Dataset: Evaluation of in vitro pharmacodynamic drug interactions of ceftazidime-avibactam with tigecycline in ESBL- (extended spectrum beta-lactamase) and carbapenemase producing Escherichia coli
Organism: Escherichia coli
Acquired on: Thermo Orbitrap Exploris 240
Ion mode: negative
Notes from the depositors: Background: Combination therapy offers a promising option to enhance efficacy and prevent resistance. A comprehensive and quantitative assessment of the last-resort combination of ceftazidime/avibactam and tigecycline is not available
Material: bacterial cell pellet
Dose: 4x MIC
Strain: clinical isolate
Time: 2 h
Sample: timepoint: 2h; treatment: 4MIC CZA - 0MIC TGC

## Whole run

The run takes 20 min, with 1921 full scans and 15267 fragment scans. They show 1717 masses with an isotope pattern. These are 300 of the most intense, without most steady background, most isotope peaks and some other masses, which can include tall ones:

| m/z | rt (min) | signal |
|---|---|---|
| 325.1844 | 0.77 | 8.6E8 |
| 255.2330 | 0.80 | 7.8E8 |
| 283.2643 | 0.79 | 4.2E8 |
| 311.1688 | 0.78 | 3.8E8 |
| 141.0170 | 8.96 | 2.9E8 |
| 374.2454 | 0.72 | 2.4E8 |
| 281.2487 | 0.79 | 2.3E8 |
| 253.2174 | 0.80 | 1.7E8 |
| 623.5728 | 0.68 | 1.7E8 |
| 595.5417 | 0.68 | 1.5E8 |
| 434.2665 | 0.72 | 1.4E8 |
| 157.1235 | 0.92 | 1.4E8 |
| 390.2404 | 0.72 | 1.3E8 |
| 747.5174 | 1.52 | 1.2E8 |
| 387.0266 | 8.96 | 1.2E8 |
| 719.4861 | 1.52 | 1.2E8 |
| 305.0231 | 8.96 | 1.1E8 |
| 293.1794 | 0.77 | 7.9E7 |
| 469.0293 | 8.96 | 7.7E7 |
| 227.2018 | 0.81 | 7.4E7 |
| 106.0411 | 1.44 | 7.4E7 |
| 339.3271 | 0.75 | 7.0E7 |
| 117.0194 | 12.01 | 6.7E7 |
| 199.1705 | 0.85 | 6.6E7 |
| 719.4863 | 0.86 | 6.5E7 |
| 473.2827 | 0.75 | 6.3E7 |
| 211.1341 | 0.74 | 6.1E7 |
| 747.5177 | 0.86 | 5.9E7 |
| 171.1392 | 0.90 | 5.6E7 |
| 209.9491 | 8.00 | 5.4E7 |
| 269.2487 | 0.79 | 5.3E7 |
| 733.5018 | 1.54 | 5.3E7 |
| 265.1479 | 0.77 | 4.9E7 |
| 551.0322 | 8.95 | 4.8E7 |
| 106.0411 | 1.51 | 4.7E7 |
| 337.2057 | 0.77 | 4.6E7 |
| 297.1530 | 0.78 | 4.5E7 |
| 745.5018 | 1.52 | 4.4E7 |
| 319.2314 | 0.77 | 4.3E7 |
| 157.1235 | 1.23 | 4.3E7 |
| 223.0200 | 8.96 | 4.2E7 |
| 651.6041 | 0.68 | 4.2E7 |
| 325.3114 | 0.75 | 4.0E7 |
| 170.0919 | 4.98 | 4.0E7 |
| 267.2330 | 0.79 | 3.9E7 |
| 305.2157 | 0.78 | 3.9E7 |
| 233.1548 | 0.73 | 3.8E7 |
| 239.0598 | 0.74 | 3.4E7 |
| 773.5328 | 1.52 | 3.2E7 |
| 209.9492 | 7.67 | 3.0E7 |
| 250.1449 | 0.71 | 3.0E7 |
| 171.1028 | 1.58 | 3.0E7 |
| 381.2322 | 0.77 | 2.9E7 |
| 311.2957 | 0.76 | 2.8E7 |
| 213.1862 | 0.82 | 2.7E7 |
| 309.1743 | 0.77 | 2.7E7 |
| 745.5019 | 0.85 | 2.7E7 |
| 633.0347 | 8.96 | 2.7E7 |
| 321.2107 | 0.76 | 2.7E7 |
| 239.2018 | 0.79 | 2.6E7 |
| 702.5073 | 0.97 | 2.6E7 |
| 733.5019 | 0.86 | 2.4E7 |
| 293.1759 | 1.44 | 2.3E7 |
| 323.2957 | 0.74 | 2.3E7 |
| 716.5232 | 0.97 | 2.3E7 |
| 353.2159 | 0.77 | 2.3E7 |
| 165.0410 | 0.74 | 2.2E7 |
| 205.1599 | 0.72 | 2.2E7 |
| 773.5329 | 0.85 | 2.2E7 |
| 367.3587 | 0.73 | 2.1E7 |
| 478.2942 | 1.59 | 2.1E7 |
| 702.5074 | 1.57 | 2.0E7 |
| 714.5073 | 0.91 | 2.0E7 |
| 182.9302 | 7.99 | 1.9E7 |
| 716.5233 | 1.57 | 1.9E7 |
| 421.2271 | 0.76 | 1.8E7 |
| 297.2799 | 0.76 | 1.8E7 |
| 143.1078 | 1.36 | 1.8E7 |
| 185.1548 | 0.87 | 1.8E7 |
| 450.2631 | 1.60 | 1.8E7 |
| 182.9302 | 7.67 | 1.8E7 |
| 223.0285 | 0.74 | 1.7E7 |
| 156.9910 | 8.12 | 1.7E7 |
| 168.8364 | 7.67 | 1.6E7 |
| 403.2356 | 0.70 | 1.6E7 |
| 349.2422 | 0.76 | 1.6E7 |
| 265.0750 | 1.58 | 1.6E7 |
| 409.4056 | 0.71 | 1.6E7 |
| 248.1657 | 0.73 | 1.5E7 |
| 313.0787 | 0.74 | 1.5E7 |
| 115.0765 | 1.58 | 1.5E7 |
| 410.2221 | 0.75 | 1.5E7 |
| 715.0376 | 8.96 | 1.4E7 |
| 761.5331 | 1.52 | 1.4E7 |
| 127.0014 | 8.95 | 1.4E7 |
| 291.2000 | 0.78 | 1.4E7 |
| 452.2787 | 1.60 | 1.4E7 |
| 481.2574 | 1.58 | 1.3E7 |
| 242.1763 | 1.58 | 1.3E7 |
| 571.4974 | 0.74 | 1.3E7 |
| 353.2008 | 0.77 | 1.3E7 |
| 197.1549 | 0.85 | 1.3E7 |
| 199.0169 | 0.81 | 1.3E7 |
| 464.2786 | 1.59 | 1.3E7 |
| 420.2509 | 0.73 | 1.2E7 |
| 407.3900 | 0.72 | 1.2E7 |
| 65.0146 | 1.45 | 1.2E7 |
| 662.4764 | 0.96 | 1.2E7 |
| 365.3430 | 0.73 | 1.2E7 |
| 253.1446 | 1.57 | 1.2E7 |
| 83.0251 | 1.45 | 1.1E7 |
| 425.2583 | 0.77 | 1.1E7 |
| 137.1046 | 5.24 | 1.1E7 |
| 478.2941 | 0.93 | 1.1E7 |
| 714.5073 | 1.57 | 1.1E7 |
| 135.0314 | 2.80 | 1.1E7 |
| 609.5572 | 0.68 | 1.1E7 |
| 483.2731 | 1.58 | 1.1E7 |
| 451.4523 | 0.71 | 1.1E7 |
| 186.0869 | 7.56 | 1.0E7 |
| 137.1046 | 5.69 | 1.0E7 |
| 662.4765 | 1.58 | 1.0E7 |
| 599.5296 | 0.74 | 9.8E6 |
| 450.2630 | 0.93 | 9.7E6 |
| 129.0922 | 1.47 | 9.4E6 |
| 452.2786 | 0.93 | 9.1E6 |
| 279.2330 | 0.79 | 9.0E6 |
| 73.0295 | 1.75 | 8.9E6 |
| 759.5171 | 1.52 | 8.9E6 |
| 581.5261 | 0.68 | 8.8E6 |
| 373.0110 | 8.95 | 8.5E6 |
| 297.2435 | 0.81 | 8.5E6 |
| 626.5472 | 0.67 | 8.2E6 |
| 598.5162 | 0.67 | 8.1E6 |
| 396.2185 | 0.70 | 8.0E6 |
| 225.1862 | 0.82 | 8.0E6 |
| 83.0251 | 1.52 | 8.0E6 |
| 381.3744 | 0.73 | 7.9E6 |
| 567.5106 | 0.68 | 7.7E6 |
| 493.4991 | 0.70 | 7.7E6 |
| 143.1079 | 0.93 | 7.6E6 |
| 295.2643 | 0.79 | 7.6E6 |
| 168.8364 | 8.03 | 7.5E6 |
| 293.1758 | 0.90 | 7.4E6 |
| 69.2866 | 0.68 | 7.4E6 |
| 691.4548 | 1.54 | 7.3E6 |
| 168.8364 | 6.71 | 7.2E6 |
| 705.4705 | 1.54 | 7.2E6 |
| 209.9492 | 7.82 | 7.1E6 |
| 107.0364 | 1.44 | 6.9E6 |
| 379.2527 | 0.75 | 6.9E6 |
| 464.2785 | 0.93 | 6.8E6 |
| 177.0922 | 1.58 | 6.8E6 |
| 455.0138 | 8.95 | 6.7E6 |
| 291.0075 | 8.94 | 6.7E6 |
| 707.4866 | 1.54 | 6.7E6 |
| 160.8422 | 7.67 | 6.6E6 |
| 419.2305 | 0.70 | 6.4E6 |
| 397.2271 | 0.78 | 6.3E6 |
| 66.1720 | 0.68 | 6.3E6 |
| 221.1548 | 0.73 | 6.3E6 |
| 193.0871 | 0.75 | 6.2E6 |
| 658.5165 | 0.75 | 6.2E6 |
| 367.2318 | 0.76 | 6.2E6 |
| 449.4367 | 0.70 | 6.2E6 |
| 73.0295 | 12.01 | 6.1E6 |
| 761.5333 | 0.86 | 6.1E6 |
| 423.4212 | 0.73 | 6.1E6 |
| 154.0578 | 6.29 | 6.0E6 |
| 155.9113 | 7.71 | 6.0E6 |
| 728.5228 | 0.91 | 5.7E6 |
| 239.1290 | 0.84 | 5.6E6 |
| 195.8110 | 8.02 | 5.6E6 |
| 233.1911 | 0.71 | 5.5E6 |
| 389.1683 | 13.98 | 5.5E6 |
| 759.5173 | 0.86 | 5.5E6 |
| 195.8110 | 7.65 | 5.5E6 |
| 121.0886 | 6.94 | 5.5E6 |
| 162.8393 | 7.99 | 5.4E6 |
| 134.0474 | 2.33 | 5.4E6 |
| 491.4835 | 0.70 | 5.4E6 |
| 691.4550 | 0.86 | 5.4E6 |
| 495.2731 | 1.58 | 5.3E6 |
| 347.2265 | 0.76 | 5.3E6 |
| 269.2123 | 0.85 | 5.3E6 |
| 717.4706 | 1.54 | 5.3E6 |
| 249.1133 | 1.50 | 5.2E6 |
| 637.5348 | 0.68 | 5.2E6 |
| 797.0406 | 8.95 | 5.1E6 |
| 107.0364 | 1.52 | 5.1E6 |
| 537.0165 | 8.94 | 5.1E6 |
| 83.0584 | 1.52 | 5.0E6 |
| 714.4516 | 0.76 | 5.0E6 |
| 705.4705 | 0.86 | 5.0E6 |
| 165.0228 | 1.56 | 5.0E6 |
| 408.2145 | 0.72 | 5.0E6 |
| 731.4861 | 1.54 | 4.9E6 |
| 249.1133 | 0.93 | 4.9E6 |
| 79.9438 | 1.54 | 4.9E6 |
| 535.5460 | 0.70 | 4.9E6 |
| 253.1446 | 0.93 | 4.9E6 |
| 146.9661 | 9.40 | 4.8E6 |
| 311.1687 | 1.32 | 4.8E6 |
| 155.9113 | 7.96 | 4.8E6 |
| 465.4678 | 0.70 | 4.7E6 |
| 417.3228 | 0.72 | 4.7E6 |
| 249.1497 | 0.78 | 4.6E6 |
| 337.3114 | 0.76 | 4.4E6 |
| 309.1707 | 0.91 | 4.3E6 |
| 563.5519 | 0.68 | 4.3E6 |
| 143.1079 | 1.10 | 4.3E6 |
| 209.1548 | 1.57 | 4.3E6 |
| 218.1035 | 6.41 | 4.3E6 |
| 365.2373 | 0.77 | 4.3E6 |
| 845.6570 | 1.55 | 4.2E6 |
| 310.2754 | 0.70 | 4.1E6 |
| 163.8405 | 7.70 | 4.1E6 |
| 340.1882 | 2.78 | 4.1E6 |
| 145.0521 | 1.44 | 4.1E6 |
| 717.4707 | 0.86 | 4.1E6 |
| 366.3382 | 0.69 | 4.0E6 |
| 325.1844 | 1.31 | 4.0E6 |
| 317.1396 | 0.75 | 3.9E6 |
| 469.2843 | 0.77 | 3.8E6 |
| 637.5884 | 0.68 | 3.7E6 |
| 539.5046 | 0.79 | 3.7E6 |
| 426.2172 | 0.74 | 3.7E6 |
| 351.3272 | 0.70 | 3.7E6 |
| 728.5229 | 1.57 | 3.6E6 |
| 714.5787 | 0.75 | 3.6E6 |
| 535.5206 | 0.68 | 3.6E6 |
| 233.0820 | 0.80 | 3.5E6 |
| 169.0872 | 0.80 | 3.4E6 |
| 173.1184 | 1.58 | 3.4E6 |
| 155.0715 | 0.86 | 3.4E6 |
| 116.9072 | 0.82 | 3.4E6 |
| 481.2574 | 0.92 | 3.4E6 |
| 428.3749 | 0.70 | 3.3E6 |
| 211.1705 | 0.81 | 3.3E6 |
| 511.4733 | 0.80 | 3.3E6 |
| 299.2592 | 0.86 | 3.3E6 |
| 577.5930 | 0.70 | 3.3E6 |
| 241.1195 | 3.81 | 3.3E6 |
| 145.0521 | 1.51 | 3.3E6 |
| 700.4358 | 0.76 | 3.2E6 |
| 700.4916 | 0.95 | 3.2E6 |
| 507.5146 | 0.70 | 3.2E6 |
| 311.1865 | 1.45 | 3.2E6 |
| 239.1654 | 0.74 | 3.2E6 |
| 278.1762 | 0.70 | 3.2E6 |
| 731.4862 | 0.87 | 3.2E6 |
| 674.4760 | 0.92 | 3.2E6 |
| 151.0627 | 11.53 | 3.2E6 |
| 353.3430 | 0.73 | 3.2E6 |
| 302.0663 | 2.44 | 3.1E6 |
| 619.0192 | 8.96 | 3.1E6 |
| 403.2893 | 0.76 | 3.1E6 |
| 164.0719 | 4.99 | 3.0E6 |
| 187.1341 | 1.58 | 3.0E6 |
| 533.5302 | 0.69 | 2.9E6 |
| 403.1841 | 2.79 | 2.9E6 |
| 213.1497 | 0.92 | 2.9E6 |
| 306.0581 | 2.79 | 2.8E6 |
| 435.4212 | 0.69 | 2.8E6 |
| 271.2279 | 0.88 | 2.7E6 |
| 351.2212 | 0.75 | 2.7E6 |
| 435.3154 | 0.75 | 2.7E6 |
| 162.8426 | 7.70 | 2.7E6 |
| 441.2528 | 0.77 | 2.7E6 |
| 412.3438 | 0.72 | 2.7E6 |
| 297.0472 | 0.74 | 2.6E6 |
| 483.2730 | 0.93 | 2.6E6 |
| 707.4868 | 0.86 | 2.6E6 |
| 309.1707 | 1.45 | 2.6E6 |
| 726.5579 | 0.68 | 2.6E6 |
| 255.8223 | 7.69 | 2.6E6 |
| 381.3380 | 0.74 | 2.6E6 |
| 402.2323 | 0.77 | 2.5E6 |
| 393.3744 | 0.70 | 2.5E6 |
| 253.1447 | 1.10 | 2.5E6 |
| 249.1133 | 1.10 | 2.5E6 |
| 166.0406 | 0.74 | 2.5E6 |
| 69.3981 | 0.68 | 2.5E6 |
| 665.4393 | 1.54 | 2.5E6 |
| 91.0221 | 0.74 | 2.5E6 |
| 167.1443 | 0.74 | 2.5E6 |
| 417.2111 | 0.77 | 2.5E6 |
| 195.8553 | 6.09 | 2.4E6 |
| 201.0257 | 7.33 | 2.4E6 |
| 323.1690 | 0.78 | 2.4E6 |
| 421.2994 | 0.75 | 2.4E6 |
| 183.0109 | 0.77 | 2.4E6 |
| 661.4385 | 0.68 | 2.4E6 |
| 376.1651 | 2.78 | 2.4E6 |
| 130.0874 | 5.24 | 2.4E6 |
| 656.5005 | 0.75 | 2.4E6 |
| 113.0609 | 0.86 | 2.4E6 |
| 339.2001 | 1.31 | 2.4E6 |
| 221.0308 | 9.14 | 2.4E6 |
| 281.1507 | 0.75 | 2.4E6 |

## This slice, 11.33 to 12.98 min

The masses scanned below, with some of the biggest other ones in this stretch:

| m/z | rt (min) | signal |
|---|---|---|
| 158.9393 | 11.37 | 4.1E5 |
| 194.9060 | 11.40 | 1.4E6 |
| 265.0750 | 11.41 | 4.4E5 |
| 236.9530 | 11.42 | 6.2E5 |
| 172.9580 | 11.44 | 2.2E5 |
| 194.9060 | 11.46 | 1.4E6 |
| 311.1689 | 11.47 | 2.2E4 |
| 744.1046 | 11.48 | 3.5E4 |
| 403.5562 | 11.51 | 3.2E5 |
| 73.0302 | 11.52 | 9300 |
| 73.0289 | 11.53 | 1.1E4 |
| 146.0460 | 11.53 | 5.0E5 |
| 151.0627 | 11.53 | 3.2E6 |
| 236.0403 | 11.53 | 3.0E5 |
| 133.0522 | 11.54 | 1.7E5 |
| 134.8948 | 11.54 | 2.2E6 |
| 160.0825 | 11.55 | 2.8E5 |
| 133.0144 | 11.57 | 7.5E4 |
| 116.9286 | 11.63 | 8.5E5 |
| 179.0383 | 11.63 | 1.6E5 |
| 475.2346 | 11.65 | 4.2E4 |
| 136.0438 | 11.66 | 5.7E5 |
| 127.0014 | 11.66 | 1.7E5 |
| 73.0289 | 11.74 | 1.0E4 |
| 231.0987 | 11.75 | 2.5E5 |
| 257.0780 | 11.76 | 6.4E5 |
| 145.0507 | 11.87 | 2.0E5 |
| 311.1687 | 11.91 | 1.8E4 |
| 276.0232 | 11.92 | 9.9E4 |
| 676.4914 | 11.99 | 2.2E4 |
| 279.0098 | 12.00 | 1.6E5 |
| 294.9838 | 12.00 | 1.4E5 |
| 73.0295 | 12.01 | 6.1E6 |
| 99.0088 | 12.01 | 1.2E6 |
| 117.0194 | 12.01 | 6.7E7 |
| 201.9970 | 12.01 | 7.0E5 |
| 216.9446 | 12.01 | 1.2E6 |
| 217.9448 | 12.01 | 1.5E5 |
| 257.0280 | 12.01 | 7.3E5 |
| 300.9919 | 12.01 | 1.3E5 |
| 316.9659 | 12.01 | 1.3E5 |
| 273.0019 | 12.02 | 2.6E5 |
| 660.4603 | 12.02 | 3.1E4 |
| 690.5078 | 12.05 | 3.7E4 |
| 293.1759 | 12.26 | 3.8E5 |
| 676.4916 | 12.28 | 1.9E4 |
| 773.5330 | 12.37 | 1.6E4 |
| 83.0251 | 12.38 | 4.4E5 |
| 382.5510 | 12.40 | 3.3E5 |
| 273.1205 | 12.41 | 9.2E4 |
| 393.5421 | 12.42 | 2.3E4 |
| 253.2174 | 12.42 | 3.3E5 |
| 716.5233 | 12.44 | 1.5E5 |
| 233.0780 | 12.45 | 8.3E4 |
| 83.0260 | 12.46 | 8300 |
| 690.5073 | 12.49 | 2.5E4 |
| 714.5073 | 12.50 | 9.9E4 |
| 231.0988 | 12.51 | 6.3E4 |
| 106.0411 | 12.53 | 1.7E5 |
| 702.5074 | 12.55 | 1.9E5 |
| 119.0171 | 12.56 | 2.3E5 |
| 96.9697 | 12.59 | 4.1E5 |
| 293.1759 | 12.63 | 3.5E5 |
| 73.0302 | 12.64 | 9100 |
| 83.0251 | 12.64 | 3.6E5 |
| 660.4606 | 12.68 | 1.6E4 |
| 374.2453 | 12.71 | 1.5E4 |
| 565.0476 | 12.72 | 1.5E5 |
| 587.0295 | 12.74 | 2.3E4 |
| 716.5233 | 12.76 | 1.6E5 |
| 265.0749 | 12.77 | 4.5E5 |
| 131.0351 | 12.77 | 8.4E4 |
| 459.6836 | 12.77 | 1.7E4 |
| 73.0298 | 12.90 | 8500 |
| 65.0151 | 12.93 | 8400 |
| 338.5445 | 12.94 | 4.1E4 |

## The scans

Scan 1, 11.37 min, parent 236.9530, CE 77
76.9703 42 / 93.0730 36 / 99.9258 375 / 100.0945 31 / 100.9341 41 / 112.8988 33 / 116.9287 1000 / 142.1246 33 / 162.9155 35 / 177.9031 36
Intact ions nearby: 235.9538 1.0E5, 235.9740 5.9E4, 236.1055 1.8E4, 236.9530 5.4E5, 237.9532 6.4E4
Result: Likely inorganic or metal-containing ion. This scan alone may not settle the call.

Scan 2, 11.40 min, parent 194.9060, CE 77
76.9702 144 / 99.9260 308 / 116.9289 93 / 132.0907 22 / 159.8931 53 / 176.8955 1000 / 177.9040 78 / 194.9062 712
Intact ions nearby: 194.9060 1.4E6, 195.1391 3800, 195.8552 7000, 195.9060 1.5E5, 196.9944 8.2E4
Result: Likely inorganic or metal-containing ion.

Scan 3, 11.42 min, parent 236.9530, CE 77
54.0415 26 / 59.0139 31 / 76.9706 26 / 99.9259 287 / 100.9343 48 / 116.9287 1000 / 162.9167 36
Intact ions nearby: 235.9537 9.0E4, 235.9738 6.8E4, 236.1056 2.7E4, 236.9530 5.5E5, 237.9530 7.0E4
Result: Likely inorganic or metal-containing ion. This scan alone may not settle the call.

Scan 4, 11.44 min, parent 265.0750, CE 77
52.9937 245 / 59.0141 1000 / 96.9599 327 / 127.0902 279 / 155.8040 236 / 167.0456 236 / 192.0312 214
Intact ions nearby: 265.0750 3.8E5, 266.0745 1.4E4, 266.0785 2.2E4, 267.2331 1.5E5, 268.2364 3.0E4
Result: Ion formula probably C10H17O6S-.
Peak assignments:
  96.9599 HO4S-
  59.0141 C2H3O2-

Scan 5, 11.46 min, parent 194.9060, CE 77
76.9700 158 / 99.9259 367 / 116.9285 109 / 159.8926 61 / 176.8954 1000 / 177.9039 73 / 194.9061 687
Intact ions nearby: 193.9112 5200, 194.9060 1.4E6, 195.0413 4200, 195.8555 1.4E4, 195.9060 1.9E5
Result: Likely inorganic or metal-containing ion.

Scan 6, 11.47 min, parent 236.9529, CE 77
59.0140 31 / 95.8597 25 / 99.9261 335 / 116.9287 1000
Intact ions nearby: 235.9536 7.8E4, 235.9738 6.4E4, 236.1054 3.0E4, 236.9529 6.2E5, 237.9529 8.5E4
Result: Likely inorganic or metal-containing ion. This scan alone may not settle the call.

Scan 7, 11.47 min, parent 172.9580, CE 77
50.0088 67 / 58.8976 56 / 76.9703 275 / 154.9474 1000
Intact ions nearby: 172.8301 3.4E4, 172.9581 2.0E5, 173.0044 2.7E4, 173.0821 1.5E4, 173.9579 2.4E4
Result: Ion formula probably C2H5O5S2-. This scan alone may not settle the call.
Peak assignments:
  154.9474 C2H3O4S2- loss of H2O
  76.9703 CHO2S- loss of CH4O3S

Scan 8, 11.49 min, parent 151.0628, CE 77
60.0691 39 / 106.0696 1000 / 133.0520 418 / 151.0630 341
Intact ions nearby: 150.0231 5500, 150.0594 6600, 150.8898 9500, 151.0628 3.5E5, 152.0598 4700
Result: Ion formula probably C6H7N4O-. This scan alone may not settle the call. Much of the strong signal is not assigned to this ion.

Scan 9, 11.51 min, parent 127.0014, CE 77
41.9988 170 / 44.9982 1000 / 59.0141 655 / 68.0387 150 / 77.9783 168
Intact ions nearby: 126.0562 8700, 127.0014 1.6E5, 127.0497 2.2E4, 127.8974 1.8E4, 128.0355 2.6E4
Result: Probably not a sample metabolite as such: salt cluster ion, C3H4O4Na-.

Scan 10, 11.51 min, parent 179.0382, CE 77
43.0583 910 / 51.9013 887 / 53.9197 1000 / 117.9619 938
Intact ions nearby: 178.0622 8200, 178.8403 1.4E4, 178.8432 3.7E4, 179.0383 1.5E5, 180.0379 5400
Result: Likely inorganic or metal-containing ion.

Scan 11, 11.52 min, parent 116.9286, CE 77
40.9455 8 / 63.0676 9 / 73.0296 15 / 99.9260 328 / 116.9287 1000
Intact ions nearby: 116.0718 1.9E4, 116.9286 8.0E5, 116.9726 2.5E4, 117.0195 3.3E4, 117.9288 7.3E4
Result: Likely inorganic or metal-containing ion.

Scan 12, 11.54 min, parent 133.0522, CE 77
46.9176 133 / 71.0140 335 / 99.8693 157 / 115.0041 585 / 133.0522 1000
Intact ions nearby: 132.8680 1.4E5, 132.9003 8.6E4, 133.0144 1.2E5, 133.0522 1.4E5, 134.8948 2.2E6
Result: Ion formula probably C6H5N4-. The spectrum may be mixed.

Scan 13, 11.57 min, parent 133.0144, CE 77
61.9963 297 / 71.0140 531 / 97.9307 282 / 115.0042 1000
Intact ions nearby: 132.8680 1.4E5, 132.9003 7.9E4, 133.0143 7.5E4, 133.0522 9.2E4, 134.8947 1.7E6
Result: Composition C4H5O5-; not identified further.
Peak assignments:
  115.0042 C4H3O4- loss of H2O
  71.0140 C3H3O2- loss of CH2O3

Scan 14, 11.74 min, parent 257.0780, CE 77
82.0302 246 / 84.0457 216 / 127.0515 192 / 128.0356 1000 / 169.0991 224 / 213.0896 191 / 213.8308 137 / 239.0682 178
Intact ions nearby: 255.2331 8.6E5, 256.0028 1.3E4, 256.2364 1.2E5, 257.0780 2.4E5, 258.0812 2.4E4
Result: Composition C10H13N2O6-; not identified further. Class: Carboxylic acids and derivatives.
Peak assignments:
  239.0682 C10H11N2O5- loss of H2O
  169.0991 C8H13N2O2- loss of C2O4
  128.0356 C5H6NO3-
  127.0515 C5H7N2O2-
  84.0457 C4H6NO-
  82.0302 C4H4NO-

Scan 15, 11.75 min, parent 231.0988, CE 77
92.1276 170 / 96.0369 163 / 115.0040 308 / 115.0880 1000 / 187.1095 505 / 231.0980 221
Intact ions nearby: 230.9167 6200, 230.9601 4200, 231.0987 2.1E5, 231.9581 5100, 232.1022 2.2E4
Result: Composition C9H15N2O5-; not identified further. Class: Carboxylic acids and derivatives.
Peak assignments:
  231.0980 C9H15N2O5- (precursor)
  187.1095 C8H15N2O3- loss of CO2
  115.0880 C5H11N2O-
  115.0040 C4H3O4-

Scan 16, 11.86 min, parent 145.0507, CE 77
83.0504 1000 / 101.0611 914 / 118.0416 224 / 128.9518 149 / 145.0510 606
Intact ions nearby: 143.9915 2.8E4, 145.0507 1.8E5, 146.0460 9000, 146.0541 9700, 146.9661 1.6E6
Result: Composition C6H9O4-; not identified further.
Peak assignments:
  145.0510 C6H9O4- (precursor)
  101.0611 C5H9O2- loss of CO2
  83.0504 C5H7O- loss of CH2O3

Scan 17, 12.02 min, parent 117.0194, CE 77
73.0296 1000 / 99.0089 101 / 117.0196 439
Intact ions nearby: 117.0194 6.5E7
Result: C4H5O4-; most likely C4H6O4 as [M-H]-. No structure assigned.
Peak assignments:
  117.0196 C4H5O4- (precursor)
  99.0089 C4H3O3- loss of H2O
  73.0296 C3H5O2- loss of CO2
Candidates for C4H6O4 [M-H]-, with the chance of each:
  Succinic acid, O=C(O)CCC(=O)O (0.36)
  something else (0.64)

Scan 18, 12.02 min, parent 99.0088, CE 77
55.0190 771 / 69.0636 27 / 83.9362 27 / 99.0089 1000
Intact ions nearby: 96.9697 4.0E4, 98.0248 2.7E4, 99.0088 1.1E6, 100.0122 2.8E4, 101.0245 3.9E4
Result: Elutes with scan 17, whose fragments include this mass, so it may be a piece formed before the scan. Without that clue: C4H3O3-; most likely C4H4O3 as [M-H]-. No structure assigned.
Peak assignments:
  99.0089 C4H3O3- (precursor)
  55.0190 C3H3O- loss of CO2

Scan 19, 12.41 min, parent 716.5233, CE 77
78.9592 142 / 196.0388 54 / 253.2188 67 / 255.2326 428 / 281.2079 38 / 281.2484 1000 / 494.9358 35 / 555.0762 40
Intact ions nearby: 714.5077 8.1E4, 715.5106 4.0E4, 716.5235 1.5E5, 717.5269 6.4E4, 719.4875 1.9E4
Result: The fragments point to phosphatidylethanolamine: PE 16:0_18:1, C39H76NO8P, [M-H]-.
Peak assignments:
  281.2484 C18H33O2-
  255.2326 C16H31O2-
  196.0388 C5H11NO5P-
  78.9592 O3P-

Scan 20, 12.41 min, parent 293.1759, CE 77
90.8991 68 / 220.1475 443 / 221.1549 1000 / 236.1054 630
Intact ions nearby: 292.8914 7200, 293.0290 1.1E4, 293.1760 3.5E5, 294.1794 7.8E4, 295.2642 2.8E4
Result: C17H25O4-; most likely C17H26O4 as [M-H]-. No structure assigned.
Peak assignments:
  236.1054 C13H16O4-•
  221.1549 C14H21O2- loss of C3H4O2
  220.1475 C14H20O2-•
Candidates for C17H26O4 [M-H]-, with the chance of each:
  CC(C)(C)C1=CC(O)(CCC(=O)O)C=C(C(C)(C)C)C1=O (0.36)
  CCOC(=O)C1=CC(O)(C(C)(C)C)C(=O)C(C(C)(C)C)=C1 (0.04)
  (3,5-ditert-butyl-4-hydroxyphenyl) 3-hydroxypropanoate, CC(C)(C)c1cc(OC(=O)CCO)cc(C(C)(C)C)c1O (0.04)
  something else (0.56)

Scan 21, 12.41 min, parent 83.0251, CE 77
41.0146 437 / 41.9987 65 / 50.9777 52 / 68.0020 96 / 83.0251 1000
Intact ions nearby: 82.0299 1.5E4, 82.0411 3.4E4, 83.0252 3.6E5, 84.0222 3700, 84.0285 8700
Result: C3H3N2O-; most likely C3H4N2O as [M-H]-. No structure assigned.
Peak assignments:
  83.0251 C3H3N2O- (precursor)
  68.0020 C2N2O-•
  41.9987 CNO- loss of C2H3N
Candidates for C3H4N2O [M-H]-, with the chance of each:
  N-cyanoacetamide, CC(=O)NC#N (0.37)
  something else (0.63)

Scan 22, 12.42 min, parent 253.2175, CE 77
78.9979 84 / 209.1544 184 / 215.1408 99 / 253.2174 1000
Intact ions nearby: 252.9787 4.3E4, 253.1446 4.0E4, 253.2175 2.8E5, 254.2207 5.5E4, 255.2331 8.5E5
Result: Composition C16H29O2-; not identified further. Possibly formed in the source.
Peak assignments:
  253.2174 C16H29O2- (precursor)
  209.1544 C13H21O2- loss of C3H8

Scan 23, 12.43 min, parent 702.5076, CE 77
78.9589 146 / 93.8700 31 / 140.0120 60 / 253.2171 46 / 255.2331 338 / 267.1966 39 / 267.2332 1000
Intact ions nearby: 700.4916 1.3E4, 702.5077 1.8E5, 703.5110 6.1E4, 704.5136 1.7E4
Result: [M-H]- of PE 16:0_17:1, C38H74NO8P (rule-based lipid annotation).
Peak assignments:
  267.2332 C17H31O2-
  255.2331 C16H31O2-
  253.2171 C16H29O2-
  140.0120 C2H7NO4P-
  78.9589 O3P-

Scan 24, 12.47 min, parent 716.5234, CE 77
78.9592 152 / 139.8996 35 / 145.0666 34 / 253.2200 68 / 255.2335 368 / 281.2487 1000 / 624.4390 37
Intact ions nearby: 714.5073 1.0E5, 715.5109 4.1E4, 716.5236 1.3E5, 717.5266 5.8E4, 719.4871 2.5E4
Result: C39H75NO8P-; most likely C39H76NO8P as [M-H]-. No structure assigned.
Peak assignments:
  281.2487 C18H33O2-
  255.2335 C16H31O2-
  78.9592 O3P-

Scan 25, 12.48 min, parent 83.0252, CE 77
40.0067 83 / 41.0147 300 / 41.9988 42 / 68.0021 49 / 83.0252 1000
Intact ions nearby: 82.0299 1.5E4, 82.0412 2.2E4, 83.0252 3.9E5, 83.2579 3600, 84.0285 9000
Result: C3H3N2O-; most likely C3H4N2O as [M-H]-. No structure assigned.
Peak assignments:
  83.0252 C3H3N2O- (precursor)
  68.0021 C2N2O-•
  41.9988 CNO- loss of C2H3N
Candidates for C3H4N2O [M-H]-, with the chance of each:
  N-cyanoacetamide, CC(=O)NC#N (0.43)
  something else (0.57)

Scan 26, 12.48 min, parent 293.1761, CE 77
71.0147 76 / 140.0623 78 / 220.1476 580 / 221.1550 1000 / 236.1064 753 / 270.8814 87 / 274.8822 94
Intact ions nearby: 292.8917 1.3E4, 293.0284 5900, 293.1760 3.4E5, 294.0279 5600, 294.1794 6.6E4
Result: Precursor ion composition C17H25O4-; no structure assigned.
Peak assignments:
  236.1064 C13H16O4-•
  221.1550 C14H21O2- loss of C3H4O2
  220.1476 C14H20O2-•
  71.0147 C3H3O2-

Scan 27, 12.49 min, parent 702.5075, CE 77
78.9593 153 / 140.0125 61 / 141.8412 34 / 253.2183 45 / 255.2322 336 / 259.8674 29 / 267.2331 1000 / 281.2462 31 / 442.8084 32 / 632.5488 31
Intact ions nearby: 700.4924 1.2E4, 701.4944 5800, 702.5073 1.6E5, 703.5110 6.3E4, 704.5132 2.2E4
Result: Fragments are those of a phosphatidylethanolamine. Mass fits PE 16:0_17:1, C38H74NO8P, as [M-H]-.
Peak assignments:
  267.2331 C17H31O2-
  255.2322 C16H31O2-
  253.2183 C16H29O2-
  140.0125 C2H7NO4P-
  78.9593 O3P-

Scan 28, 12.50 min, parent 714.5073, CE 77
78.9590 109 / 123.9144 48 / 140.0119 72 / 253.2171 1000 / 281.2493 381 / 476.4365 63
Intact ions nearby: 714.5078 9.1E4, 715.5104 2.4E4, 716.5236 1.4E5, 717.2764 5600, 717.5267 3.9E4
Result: Level 3: PE 16:1_18:1 | C39H74NO8P | [M-H]-.
Peak assignments:
  281.2493 C18H33O2-
  253.2171 C16H29O2-
  140.0119 C2H7NO4P-
  78.9590 O3P-

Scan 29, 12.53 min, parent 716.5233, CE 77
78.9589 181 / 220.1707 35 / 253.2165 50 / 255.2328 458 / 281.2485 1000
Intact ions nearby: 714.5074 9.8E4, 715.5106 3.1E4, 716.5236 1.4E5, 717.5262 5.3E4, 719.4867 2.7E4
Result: C39H75NO8P-; most likely C39H76NO8P as [M-H]-. No structure assigned.
Peak assignments:
  281.2485 C18H33O2-
  255.2328 C16H31O2-
  253.2165 C16H29O2-
  78.9589 O3P-

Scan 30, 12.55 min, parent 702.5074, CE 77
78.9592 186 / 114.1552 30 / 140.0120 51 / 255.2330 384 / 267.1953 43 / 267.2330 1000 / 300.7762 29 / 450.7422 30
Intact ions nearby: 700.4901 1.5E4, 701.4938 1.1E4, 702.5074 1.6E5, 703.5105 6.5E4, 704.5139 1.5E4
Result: Level 3: PE 16:0_17:1 | C38H74NO8P | [M-H]-. Double-bond positions are not determined.
Peak assignments:
  267.2330 C17H31O2-
  255.2330 C16H31O2-
  140.0120 C2H7NO4P-
  78.9592 O3P-

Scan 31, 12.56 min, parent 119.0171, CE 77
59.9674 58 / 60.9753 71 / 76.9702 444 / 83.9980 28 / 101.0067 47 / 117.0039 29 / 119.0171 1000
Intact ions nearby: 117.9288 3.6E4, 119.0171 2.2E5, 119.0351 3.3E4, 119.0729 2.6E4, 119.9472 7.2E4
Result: Ion formula probably C4H7O2S-.
Peak assignments:
  119.0171 C4H7O2S- (precursor)
  101.0067 C4H5OS- loss of H2O
  76.9702 CHO2S- loss of C3H6
  60.9753 CHOS- loss of C3H6O

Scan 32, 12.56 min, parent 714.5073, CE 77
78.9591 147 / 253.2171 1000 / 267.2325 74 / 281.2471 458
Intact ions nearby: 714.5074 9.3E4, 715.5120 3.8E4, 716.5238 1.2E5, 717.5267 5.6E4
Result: C39H73NO8P-; most likely C39H74NO8P as [M-H]-. No structure assigned.
Peak assignments:
  267.2325 C17H31O2-
  253.2171 C16H29O2-
  78.9591 O3P-

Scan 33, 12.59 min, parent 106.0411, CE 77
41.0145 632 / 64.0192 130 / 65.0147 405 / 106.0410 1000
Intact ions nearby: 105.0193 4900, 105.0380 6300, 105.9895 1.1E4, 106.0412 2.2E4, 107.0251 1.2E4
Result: Composition C5H4N3-; not identified further.
Peak assignments:
  106.0410 C5H4N3- (precursor)
  65.0147 C3HN2- loss of C2H3N
  64.0192 C4H2N- loss of CH2N2

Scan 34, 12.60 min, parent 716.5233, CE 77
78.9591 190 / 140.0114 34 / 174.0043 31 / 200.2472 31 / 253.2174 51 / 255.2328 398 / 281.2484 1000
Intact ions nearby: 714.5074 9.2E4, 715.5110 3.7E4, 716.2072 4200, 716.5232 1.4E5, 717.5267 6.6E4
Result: The fragments point to phosphatidylethanolamine: PE 16:0_18:1, C39H76NO8P, [M-H]-.
Peak assignments:
  281.2484 C18H33O2-
  255.2328 C16H31O2-
  253.2174 C16H29O2-
  78.9591 O3P-

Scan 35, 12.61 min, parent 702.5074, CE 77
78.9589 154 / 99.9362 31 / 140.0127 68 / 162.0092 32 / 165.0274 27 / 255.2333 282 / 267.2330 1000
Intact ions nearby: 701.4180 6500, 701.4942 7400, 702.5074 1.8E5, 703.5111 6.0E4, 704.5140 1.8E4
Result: The fragments point to phosphatidylethanolamine: PE 16:0_17:1, C38H74NO8P, [M-H]-.
Peak assignments:
  267.2330 C17H31O2-
  255.2333 C16H31O2-
  140.0127 C2H7NO4P-
  78.9589 O3P-

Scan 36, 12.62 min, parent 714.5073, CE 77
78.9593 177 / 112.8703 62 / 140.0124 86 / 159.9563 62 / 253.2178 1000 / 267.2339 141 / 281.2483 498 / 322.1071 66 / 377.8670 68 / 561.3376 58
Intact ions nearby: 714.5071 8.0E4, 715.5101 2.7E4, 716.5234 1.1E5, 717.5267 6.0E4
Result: Fragments are those of a phosphatidylethanolamine. Mass fits PE 16:1_18:1, C39H74NO8P, as [M-H]-.
Peak assignments:
  322.1071 C12H21NO7P-
  281.2483 C18H33O2-
  267.2339 C17H31O2-
  253.2178 C16H29O2-
  140.0124 C2H7NO4P-
  78.9593 O3P-

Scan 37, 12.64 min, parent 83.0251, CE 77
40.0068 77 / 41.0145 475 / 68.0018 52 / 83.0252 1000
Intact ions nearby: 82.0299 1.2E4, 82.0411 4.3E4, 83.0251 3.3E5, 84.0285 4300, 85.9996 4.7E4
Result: C3H3N2O-; most likely C3H4N2O as [M-H]-. No structure assigned.
Peak assignments:
  83.0252 C3H3N2O- (precursor)
  68.0018 C2N2O-•
Candidates for C3H4N2O [M-H]-, with the chance of each:
  N-cyanoacetamide, CC(=O)NC#N (0.43)
  something else (0.57)

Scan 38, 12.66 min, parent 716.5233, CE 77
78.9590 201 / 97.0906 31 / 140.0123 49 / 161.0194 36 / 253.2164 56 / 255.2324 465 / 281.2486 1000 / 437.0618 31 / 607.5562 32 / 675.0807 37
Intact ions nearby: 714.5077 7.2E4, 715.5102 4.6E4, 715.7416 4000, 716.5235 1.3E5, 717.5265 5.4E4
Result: Level 3: PE 16:0_18:1 | C39H76NO8P | [M-H]-.
Peak assignments:
  281.2486 C18H33O2-
  255.2324 C16H31O2-
  253.2164 C16H29O2-
  140.0123 C2H7NO4P-
  78.9590 O3P-

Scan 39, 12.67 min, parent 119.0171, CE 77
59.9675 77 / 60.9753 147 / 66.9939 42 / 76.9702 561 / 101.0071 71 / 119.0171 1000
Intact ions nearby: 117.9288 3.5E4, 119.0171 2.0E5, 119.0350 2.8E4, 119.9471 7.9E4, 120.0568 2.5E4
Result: Ion formula probably C4H7O2S-. Class: Sulfonyls.
Peak assignments:
  119.0171 C4H7O2S- (precursor)
  101.0071 C4H5OS- loss of H2O
  76.9702 CHO2S- loss of C3H6
  60.9753 CHOS- loss of C3H6O

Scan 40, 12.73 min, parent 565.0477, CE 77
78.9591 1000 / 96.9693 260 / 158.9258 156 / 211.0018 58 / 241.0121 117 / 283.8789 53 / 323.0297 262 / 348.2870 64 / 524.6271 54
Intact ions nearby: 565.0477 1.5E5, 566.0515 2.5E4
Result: C15H24N2O17P2, seen as [M-H]-. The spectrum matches Uridine diphosphate glucose, O=c1ccn(C2OC(COP(=O)(O)OP(=O)(O)OC3OC(CO)C(O)C(O)C3O)C(O)C2O)c(=O)[nH]1 (MSI level 2). Stereochemistry is not determined.
Peak assignments:
  241.0121 C6H10O8P-
  211.0018 C5H8O7P-
  96.9693 H2O4P-
  78.9591 O3P-

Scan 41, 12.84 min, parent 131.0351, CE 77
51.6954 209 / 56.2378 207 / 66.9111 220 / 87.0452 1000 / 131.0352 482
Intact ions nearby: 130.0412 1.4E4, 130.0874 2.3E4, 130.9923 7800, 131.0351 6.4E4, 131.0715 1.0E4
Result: Composition C5H7O4-; not identified further. Class: Fatty Acyls. This scan alone may not settle the call.
Peak assignments:
  131.0352 C5H7O4- (precursor)
  87.0452 C4H7O2- loss of CO2

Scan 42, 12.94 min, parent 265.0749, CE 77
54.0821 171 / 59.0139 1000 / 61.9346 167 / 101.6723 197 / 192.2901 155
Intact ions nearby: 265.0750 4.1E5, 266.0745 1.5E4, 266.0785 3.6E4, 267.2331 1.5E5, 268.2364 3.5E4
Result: Ion formula probably C10H17O6S-.
Peak assignments:
  59.0139 C2H3O2-

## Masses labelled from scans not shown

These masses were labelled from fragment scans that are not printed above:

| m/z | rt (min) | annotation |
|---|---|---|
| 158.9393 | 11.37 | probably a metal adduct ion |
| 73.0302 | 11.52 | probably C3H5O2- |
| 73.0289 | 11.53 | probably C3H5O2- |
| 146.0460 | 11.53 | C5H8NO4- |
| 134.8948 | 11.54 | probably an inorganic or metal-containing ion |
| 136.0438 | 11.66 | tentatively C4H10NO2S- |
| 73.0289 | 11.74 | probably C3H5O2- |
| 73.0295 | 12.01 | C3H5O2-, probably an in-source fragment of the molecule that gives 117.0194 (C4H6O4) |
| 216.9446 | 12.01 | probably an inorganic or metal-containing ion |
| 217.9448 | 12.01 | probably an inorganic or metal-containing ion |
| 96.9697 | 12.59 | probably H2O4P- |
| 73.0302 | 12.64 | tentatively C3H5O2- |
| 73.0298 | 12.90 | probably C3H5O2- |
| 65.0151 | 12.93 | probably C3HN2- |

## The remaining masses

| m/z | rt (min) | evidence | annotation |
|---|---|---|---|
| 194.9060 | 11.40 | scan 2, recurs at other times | probably an inorganic or metal-containing ion (perhaps background, or a peak's tail) |
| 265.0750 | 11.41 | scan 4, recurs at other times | tentatively C10H17O6S- (perhaps background, or a peak's tail) |
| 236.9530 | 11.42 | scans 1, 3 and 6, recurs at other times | probably an inorganic or metal-containing ion (perhaps background, or a peak's tail) |
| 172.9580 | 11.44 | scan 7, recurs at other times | tentatively C2H5O5S2- (perhaps background, or a peak's tail) |
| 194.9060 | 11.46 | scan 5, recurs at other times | probably an inorganic or metal-containing ion (perhaps background, or a peak's tail) |
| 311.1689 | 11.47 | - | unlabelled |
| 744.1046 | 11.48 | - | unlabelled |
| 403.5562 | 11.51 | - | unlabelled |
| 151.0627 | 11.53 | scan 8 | tentatively C6H7N4O- (the spectrum may be mixed) |
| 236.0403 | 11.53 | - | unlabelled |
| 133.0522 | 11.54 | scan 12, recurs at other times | tentatively C6H5N4- (the spectrum may be mixed) (perhaps background, or a peak's tail) |
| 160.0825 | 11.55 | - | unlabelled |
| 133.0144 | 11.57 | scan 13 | C4H5O5- |
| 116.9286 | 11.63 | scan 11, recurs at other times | probably an inorganic or metal-containing ion (perhaps background, or a peak's tail) |
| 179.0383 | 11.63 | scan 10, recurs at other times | probably an inorganic or metal-containing ion (perhaps background, or a peak's tail) |
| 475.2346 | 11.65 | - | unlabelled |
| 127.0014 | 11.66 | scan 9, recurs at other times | probably a salt cluster ion (perhaps background, or a peak's tail) |
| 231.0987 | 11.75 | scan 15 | C9H15N2O5- |
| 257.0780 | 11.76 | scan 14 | C10H13N2O6- |
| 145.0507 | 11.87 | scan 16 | C6H9O4- |
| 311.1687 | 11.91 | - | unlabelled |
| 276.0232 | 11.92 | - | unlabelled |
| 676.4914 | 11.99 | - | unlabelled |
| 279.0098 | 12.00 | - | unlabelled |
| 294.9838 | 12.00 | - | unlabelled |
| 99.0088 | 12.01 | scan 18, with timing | C4H3O3-, probably an in-source fragment of the molecule that gives 117.0194 (C4H6O4) |
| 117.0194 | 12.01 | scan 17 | probably C4H6O4 [M-H]- |
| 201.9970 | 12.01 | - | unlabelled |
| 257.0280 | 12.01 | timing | probably [2M+Na-2H]- of the molecule that gives 117.0194 (C4H6O4) |
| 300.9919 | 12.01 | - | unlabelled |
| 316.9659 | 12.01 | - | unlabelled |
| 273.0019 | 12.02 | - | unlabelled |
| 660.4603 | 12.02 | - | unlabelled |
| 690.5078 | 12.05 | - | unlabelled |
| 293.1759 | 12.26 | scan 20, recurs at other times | probably C17H26O4 [M-H]- (perhaps background, or a peak's tail) |
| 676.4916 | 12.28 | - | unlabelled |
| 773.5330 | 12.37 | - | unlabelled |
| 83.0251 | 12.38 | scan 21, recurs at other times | probably C3H4N2O [M-H]- (perhaps background, or a peak's tail) |
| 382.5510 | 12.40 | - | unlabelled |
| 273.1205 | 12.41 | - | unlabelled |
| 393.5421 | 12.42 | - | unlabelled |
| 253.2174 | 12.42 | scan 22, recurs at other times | C16H29O2- (perhaps background, or a peak's tail) |
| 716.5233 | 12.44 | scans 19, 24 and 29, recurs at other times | PE 16:0_18:1, C39H76NO8P [M-H]- (perhaps background, or a peak's tail) |
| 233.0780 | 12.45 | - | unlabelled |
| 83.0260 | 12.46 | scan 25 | probably C3H4N2O [M-H]- |
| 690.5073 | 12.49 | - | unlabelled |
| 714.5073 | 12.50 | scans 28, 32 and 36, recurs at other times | PE 16:1_18:1, C39H74NO8P [M-H]- (perhaps background, or a peak's tail) |
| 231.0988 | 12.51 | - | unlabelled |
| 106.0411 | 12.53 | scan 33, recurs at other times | C5H4N3- (perhaps background, or a peak's tail) |
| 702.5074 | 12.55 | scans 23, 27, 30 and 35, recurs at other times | PE 16:0_17:1, C38H74NO8P [M-H]- (perhaps background, or a peak's tail) |
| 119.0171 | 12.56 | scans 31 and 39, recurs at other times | tentatively C4H7O2S- (perhaps background, or a peak's tail) |
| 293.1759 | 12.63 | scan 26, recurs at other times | C17H25O4- (perhaps background, or a peak's tail) |
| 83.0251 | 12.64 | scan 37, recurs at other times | probably C3H4N2O [M-H]- (perhaps background, or a peak's tail) |
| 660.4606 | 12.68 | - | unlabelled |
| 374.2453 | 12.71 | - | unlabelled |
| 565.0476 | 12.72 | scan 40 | putatively Uridine diphosphate glucose or an isomer, C15H24N2O17P2 [M-H]- |
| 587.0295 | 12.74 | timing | probably [M+Na-2H]- of the molecule that gives 565.0476 (putatively Uridine diphosphate glucose or an isomer) |
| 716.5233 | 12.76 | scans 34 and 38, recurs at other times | PE 16:0_18:1, C39H76NO8P [M-H]- (perhaps background, or a peak's tail) |
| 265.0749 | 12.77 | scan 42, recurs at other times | tentatively C10H17O6S- (perhaps background, or a peak's tail) |
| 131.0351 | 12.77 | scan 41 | probably C5H7O4- |
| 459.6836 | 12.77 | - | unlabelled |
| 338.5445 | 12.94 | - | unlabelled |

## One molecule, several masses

- At 12.01 min, 4 masses probably come from one molecule, C4H6O4: 117.0194 [M-H]-, 257.0280 [2M+Na-2H]-, 73.0295 fragment and 99.0088 fragment.
- At 12.72 min, 2 masses probably come from one molecule, putatively Uridine diphosphate glucose or an isomer (C15H24N2O17P2): 565.0476 [M-H]- and 587.0295 [M+Na-2H]-.